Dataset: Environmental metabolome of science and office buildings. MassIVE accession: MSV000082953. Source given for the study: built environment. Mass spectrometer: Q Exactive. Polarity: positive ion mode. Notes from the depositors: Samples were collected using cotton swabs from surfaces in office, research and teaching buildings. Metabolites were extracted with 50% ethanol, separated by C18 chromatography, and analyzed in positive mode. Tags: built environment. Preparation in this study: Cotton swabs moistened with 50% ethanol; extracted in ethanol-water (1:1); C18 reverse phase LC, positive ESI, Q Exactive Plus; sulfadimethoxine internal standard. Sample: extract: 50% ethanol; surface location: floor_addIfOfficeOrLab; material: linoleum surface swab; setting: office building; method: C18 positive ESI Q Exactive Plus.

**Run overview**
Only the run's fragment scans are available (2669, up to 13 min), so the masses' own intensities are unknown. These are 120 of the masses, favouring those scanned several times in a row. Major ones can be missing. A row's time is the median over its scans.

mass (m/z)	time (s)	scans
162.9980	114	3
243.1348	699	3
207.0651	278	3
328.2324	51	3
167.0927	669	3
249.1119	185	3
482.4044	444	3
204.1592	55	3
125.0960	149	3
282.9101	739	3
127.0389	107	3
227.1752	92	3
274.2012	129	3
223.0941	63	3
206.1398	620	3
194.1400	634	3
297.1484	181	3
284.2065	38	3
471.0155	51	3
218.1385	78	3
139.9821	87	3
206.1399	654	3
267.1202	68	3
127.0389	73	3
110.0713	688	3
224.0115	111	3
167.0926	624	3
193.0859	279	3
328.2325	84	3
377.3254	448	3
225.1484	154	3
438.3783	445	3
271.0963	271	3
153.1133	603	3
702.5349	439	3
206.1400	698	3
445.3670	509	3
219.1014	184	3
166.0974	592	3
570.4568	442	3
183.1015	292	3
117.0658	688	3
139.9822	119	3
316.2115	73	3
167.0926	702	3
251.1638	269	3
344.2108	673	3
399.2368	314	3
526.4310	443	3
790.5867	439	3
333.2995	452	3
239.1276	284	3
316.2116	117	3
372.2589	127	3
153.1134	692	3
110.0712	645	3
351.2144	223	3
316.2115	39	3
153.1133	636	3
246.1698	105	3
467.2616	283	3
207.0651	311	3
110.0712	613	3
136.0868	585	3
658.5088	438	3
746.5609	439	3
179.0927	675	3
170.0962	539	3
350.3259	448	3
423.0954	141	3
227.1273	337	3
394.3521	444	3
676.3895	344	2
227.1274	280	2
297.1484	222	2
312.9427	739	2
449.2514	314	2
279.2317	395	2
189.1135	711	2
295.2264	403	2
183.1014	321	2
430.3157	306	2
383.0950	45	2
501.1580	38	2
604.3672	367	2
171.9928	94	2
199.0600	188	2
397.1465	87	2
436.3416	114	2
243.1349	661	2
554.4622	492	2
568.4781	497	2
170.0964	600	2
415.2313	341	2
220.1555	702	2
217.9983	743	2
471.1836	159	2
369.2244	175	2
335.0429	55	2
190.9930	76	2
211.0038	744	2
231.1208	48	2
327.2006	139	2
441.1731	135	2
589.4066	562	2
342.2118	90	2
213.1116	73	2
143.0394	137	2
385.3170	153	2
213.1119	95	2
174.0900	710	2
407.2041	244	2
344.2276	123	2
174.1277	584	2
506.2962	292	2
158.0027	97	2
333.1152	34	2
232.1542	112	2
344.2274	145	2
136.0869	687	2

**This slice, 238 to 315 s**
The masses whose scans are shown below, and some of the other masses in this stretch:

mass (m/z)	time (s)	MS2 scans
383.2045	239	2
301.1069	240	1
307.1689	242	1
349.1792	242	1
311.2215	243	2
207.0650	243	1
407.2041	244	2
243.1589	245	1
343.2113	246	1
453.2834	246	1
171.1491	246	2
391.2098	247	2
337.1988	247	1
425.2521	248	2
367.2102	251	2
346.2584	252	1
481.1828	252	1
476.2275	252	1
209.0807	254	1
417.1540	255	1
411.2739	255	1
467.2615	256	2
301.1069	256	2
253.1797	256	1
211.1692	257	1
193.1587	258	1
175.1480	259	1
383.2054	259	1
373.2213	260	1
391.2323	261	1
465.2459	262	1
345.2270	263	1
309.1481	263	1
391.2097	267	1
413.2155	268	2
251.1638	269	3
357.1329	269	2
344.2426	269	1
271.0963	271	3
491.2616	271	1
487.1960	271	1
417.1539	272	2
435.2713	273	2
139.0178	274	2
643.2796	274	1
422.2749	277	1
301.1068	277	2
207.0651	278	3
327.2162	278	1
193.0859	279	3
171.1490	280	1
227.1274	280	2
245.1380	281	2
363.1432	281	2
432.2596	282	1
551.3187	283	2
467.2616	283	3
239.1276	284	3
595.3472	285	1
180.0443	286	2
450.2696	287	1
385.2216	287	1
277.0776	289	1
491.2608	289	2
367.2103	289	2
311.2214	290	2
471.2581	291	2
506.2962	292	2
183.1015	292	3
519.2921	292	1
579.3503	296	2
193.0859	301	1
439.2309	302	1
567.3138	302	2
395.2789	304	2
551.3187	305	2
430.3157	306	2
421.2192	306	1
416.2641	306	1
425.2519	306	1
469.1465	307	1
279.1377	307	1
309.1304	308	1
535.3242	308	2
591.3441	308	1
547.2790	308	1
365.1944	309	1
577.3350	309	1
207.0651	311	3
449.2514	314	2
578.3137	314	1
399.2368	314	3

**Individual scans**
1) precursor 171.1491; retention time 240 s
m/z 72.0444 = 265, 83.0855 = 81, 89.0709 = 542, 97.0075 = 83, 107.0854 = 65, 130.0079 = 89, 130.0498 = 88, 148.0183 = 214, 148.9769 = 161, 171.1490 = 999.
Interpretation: Assigned ions: 89.0709 C3H9N2O+, 83.0855 C6H11+, 72.0444 C3H6NO+. Tentatively 3-Cyclohexyl-1,1-dimethylurea, CN(C)C(=O)NC1CCCCC1 or a related isomer (C9H18N2O, [M+H]+).
Chance of each structure for C9H18N2O [M+H]+: 3-Cyclohexyl-1,1-dimethylurea, CN(C)C(=O)NC1CCCCC1 48%; something else 52%

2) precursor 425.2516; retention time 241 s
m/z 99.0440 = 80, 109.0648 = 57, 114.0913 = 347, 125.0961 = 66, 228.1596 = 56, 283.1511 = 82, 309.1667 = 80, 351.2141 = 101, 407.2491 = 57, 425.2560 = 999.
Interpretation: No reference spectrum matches. No confident formula. Small ions: 114.0913 C6H12NO+, 109.0648 C7H9O+, 99.0440 C5H7O2+.

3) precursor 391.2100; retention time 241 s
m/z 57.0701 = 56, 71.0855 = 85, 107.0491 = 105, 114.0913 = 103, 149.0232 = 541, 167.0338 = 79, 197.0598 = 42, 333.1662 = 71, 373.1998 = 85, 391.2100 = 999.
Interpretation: Ion formula probably C20H32NaO6+.

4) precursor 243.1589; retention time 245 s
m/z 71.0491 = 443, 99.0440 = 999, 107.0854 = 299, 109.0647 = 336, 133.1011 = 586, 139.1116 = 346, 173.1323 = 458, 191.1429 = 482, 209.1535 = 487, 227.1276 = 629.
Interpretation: Fragment formulas: 227.1276 C12H19O4+, 99.0440 C5H7O2+. Ion C13H23O4+, likely [M+H]+ of C13H22O4; structure open.

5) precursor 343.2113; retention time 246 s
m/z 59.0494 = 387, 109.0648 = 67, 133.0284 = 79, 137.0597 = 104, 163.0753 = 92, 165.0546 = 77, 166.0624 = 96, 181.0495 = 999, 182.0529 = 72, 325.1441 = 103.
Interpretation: Likely metal adduct ion.

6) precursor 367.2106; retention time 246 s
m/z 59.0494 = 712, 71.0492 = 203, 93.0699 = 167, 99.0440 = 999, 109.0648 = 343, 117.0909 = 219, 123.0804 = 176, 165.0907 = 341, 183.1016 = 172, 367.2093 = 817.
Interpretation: Ion formula probably C20H31O6+. A better scan would help confirm this.

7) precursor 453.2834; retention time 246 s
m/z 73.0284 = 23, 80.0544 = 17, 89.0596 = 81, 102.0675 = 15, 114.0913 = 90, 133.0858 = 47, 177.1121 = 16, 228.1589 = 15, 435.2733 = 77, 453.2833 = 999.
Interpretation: Ion formula probably C23H42NaO7+. A better scan would help confirm this.

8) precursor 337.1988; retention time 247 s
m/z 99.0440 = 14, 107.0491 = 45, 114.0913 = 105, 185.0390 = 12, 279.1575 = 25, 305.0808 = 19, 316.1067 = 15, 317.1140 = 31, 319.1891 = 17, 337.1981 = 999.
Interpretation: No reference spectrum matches. No confident formula. Precursor loses H2O to 319.1891. Small ions: 114.0913 C6H12NO+, 107.0491 C7H7O+, 99.0440 C5H7O2+.

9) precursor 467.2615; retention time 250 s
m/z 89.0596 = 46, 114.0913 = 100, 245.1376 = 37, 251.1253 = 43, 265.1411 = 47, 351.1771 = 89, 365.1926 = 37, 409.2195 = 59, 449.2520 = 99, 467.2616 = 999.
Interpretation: Ion C23H40NaO8+, likely [M+Na]+ of C23H40O8; structure open. A better scan would help confirm this.

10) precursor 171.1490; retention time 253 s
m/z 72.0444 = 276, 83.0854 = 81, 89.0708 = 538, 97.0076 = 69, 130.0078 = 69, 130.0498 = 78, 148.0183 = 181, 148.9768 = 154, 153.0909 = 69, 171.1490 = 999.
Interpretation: Tentatively 3-Cyclohexyl-1,1-dimethylurea, CN(C)C(=O)NC1CCCCC1 or a related isomer (C9H18N2O, [M+H]+).
Chance of each structure for C9H18N2O [M+H]+: 3-Cyclohexyl-1,1-dimethylurea, CN(C)C(=O)NC1CCCCC1 47%; something else 53%

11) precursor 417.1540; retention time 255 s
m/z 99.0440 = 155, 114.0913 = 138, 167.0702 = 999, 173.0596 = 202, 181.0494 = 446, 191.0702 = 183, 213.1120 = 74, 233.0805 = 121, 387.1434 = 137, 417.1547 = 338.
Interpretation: Peaks explained: 387.1434 C21H23O7+, 191.0702 C11H11O3+, 181.0494 C9H9O4+, 173.0596 C11H9O2+, 167.0702 C9H11O3+, 99.0440 C5H7O2+. Ion C22H25O8+, likely [M+H]+ of C22H24O8; structure open.
Chance of each structure: COc1cc(C2OCC3C(c4cc(OC)c5c(c4)OCO5)OCC23)cc(OC)c1O as [M+H]+ 7%; COc1cc(C2OCC3C(c4cc(OC)c(O)c(OC)c4)OCC23)cc(C=O)c1O as [M+H]+ 4%; Ciwujiatone, COc1cc(C(=O)C2COC(c3cc(OC)c(O)c(OC)c3)C2CO)cc(OC)c1O as [M+H-H2O]+ 4%; 1-Acetoxypinoresinol, COc1cc(C2OCC3(OC(C)=O)C(c4ccc(O)c(OC)c4)OCC23)ccc1O as [M+H]+ 4%; something else 81%

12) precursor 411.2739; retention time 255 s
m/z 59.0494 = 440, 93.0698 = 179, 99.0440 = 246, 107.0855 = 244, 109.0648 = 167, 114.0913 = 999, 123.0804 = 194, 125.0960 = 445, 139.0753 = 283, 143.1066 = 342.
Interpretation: Ion C23H39O6+, likely [M+H]+ of C23H38O6; structure open.

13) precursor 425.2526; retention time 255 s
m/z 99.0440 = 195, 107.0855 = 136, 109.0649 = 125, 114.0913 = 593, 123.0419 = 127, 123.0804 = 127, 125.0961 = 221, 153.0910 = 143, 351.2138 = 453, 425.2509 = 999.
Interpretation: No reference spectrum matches. No confident formula. Small ions: 153.0910 C9H13O2+, 123.0804 C8H11O+, 114.0913 C6H12NO+, 107.0855 C8H11+, 99.0440 C5H7O2+.

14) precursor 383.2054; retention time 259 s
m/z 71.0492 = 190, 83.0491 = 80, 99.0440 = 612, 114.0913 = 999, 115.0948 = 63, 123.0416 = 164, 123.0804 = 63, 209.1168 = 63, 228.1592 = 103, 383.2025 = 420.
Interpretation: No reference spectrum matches. Formula candidates: C19H28N4NaO3+ 0.10; C14H32N4O6P+ 0.09. Small ions: 123.0804 C8H11O+, 114.0913 C6H12NO+, 99.0440 C5H7O2+, 83.0491 C5H7O+, 71.0492 C4H7O+.

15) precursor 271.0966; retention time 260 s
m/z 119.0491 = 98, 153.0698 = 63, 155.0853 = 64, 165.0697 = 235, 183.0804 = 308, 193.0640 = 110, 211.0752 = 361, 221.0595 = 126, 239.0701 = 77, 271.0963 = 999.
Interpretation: Fragment formulas: 221.0595 C15H9O2+, 211.0752 C14H11O2+, 183.0804 C13H11O+, 165.0697 C13H9+. Tentatively COc1cc(C=Cc2ccc(O)c(C=O)c2)ccc1O or a related isomer (C16H14O4, [M+H]+).
Chance of each structure for C16H14O4 [M+H]+: COc1cc(C=Cc2ccc(O)c(C=O)c2)ccc1O 12%; COc1cc(C=Cc2ccc(O)cc2)cc(C=O)c1O (in silico) 5%; something else 83%

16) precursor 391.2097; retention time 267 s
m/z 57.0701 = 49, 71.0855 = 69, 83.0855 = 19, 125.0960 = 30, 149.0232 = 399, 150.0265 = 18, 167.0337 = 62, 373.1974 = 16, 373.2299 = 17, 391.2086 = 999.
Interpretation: Peaks explained: 167.0337 C8H7O4+, 149.0232 C8H5O3+, 71.0855 C5H11+, 57.0701 C4H9+. Ion formula probably C20H32NaO6+.

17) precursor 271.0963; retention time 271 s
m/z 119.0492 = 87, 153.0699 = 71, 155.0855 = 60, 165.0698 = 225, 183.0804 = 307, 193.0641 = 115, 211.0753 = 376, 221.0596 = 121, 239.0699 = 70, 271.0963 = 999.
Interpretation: Tentatively COc1cc(C=Cc2ccc(O)c(C=O)c2)ccc1O or a related isomer (C16H14O4, [M+H]+). Class: Stilbenes.
Chance of each structure for C16H14O4 [M+H]+: COc1cc(C=Cc2ccc(O)c(C=O)c2)ccc1O 12%; COc1cc(C=Cc2ccc(O)cc2)cc(C=O)c1O (in silico) 5%; something else 83%

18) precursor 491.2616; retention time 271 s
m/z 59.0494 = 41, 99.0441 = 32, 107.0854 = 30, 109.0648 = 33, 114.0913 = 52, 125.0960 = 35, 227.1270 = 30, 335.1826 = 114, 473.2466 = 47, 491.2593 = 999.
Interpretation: Assigned product ions: 335.1826 C17H28NaO5+, 109.0648 C7H9O+, 99.0441 C5H7O2+, 59.0494 C3H7O+. Ion C25H40NaO8+, likely [M+Na]+ of C25H40O8; structure open.

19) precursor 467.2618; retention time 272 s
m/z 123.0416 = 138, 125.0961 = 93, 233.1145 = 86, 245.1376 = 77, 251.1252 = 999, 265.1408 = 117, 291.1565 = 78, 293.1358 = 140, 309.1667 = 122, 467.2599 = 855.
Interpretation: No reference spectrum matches. Formula candidates: C23H40NaO8+ 0.09.

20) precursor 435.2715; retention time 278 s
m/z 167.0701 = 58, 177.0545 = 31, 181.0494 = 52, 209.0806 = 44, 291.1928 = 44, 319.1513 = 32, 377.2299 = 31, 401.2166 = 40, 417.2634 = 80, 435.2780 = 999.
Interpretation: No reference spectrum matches. No confident formula.

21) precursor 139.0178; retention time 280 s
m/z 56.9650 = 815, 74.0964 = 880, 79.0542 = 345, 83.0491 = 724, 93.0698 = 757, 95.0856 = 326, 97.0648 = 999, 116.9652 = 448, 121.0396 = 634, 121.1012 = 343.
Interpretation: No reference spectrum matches. No confident formula.

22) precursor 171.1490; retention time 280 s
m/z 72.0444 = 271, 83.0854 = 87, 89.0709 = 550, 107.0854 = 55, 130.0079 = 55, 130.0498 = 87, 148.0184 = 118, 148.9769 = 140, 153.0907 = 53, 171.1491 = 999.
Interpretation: Tentatively 3-Cyclohexyl-1,1-dimethylurea, CN(C)C(=O)NC1CCCCC1 or a related isomer (C9H18N2O, [M+H]+).
Chance of each structure for C9H18N2O [M+H]+: 3-Cyclohexyl-1,1-dimethylurea, CN(C)C(=O)NC1CCCCC1 47%; something else 53%

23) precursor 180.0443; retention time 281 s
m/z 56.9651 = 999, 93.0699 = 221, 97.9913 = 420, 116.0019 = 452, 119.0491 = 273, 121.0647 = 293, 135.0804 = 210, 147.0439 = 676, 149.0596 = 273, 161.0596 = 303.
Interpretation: Likely calcium adduct ion: CaC6H10N3O+. A better scan would help confirm this.

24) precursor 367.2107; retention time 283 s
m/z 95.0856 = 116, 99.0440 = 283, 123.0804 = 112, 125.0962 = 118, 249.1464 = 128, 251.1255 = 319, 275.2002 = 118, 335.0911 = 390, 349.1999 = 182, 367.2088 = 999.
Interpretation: Fragment formulas: 251.1255 C12H20NaO4+, 99.0440 C5H7O2+. Ion formula probably C18H32NaO6+.

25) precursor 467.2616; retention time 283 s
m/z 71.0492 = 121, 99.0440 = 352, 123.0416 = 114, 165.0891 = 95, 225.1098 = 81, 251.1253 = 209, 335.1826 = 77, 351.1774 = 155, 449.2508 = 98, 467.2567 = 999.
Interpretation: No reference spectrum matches. No confident formula. Precursor loses H2O to 449.2508. Small ions: 99.0440 C5H7O2+, 71.0492 C4H7O+.

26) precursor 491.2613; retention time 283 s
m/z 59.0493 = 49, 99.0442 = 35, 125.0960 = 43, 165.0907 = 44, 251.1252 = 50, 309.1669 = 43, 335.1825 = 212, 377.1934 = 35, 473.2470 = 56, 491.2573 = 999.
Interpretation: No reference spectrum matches. Formula candidates: C25H40NaO8+ 0.37. Small ions: 99.0442 C5H7O2+, 59.0493 C3H7O+.

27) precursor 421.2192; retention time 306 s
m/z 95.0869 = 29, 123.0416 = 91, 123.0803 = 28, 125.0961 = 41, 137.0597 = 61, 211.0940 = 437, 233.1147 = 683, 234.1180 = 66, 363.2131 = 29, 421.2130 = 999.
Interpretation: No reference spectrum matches. Formula candidates: C21H34NaO7+ 0.23. Small ions: 137.0597 C8H9O2+.

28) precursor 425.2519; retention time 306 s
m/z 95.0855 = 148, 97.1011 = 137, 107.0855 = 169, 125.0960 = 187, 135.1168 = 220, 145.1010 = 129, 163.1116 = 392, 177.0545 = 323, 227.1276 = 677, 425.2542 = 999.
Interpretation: Ion C23H37O7+, likely [M+H]+ of C23H36O7; structure open.

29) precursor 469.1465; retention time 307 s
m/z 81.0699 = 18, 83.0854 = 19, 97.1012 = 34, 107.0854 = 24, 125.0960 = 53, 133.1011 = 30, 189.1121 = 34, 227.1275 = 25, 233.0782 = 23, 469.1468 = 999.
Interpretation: Ion formula probably C23H26NaO9+.

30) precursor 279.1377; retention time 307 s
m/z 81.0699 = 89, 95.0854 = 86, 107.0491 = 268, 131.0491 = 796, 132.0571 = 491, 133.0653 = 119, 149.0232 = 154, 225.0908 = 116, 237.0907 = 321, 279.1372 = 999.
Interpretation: Fragment formulas: 237.0907 C16H13O2+, 131.0491 C9H7O+, 107.0491 C7H7O+. Ion formula probably C19H19O2+.

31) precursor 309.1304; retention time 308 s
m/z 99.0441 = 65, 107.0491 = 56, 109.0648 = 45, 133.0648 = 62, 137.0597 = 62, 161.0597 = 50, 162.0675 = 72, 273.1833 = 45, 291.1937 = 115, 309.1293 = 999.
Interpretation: The ion is C14H22NaO6+. This ion alone may not settle the call.

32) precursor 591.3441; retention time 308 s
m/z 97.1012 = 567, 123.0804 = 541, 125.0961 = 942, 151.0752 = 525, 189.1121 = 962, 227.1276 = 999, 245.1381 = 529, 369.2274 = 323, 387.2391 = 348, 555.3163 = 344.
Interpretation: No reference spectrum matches. No confident formula. Small ions: 123.0804 C8H11O+, 97.1012 C7H13+.

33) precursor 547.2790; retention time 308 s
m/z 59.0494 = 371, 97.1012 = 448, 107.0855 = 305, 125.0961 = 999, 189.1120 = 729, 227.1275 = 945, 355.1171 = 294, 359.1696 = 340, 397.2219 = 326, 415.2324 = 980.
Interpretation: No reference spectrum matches. Formula candidates: C24H43N4O8S+ 0.11. Small ions: 107.0855 C8H11+, 97.1012 C7H13+, 59.0494 C3H7O+.

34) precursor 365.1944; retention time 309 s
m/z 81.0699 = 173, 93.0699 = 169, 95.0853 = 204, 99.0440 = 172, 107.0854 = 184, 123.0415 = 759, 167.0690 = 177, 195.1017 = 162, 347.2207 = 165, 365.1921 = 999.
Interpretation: Ion formula probably C18H30NaO6+.

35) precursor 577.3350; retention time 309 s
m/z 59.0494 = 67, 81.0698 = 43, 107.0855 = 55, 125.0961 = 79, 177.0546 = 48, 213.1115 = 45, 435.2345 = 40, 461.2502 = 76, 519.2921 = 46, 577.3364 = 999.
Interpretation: Assigned product ions: 461.2502 C24H38NaO7+, 177.0546 C10H9O3+, 107.0855 C8H11+, 59.0494 C3H7O+. Ion formula probably C30H50NaO9+.

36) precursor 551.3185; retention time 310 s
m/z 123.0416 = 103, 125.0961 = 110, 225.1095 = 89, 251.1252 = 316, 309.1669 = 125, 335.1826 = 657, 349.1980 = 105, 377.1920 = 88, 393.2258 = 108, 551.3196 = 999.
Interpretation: Ion formula probably C28H48NaO9+.

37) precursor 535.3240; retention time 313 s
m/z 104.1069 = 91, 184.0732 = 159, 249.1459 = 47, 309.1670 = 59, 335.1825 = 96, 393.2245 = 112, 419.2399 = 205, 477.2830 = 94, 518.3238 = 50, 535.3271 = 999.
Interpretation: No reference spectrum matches. No confident formula. Small ions: 104.1069 C5H14NO+. Commonly read as 104.1069 (choline), though other structures fit.

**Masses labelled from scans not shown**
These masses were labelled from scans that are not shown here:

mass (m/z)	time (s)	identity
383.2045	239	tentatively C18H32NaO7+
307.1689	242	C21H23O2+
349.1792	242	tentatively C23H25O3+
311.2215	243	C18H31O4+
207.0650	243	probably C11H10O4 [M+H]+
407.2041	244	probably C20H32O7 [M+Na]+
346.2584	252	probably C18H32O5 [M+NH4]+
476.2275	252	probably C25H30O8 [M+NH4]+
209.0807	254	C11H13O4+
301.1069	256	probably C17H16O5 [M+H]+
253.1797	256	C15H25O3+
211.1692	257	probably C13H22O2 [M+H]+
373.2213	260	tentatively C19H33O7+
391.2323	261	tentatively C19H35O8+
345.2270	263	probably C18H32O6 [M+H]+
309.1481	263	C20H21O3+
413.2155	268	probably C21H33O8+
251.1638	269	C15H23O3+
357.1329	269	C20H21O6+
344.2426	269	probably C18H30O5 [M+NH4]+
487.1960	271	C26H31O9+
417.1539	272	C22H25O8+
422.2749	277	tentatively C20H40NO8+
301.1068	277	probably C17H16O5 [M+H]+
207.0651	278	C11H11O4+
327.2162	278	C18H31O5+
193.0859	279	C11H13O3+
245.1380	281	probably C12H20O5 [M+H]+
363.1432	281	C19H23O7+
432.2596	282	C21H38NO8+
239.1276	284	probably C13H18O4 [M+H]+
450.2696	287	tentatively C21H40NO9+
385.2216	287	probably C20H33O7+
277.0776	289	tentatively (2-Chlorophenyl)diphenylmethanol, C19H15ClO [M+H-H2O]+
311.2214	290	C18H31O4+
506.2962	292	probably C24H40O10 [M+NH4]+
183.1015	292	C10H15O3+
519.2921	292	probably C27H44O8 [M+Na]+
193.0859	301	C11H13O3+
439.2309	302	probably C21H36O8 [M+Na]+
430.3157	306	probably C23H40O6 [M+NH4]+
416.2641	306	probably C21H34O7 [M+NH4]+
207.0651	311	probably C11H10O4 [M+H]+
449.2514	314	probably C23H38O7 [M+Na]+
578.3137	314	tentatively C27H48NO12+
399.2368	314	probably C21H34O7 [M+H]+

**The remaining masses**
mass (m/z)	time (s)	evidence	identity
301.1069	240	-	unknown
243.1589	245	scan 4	probably C13H22O4 [M+H]+
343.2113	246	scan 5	probably a metal adduct ion
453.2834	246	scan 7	tentatively C23H42NaO7+
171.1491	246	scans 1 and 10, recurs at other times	tentatively 3-Cyclohexyl-1,1-dimethylurea or an isomer, C9H18N2O [M+H]+ (perhaps background, or a peak's tail)
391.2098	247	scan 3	tentatively C20H32NaO6+
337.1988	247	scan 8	unknown
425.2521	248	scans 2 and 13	unknown
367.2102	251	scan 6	tentatively C20H31O6+
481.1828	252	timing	probably [M+Na]+ of the molecule that gives 476.2275 (C25H30O8)
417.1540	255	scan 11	probably C22H24O8 [M+H]+
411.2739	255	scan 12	probably C23H38O6 [M+H]+
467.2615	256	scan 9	probably C23H40O8 [M+Na]+
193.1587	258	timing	probably [M+H-H2O]+ of the molecule that gives 211.1692 (C13H22O2)
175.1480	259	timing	probably [M+H-2H2O]+ of the molecule that gives 211.1692 (C13H22O2)
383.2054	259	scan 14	unknown
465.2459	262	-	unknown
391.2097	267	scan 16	tentatively C20H32NaO6+
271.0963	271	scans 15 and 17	tentatively COc1cc(C=Cc2ccc(O)c(C=O)c2)ccc1O or an isomer, C16H14O4 [M+H]+
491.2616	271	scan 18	probably C25H40O8 [M+Na]+
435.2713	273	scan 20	unknown
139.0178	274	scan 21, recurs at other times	unknown (perhaps background, or a peak's tail)
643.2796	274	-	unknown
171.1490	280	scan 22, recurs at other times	tentatively 3-Cyclohexyl-1,1-dimethylurea or an isomer, C9H18N2O [M+H]+ (perhaps background, or a peak's tail)
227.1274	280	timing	probably [M+H-H2O]+ of the molecule that gives 245.1380 (C12H20O5)
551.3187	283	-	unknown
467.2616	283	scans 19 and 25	unknown
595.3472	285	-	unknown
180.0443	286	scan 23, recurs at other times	probably a calcium adduct ion (perhaps background, or a peak's tail)
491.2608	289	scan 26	unknown
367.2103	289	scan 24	tentatively C18H32NaO6+
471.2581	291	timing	probably [M+H-H2O]+ of the molecule that gives 506.2962 (C24H40O10)
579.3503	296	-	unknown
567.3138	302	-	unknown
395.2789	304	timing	probably [M+H-H2O]+ of the molecule that gives 430.3157 (C23H40O6)
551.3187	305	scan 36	tentatively C28H48NaO9+
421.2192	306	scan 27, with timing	probably [M+Na]+ of the molecule that gives 416.2641 (C21H34O7)
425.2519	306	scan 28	probably C23H36O7 [M+H]+
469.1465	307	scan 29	tentatively C23H26NaO9+
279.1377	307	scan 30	tentatively C19H19O2+
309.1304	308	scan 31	probably C14H22NaO6+
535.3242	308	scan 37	unknown
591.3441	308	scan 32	unknown
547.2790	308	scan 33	unknown
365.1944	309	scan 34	tentatively C18H30NaO6+
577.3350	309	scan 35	tentatively C30H50NaO9+

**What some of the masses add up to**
- At 252 s, 2 masses probably come from one molecule, C25H30O8: 476.2275 [M+NH4]+ and 481.1828 [M+Na]+.
- At 257 s, 3 masses probably come from one molecule, C13H22O2: 211.1692 [M+H]+, 193.1587 [M+H-H2O]+ and 175.1480 [M+H-2H2O]+.
- At 281 s, 2 masses probably come from one molecule, C12H20O5: 245.1380 [M+H]+ and 227.1274 [M+H-H2O]+.
- At 292 s, 2 masses probably come from one molecule, C24H40O10: 506.2962 [M+NH4]+ and 471.2581 [M+H-H2O]+.
- At 306 s, 2 masses probably come from one molecule, C23H40O6: 430.3157 [M+NH4]+ and 395.2789 [M+H-H2O]+.
- At 306 s, 2 masses probably come from one molecule, C21H34O7: 416.2641 [M+NH4]+ and 421.2192 [M+Na]+.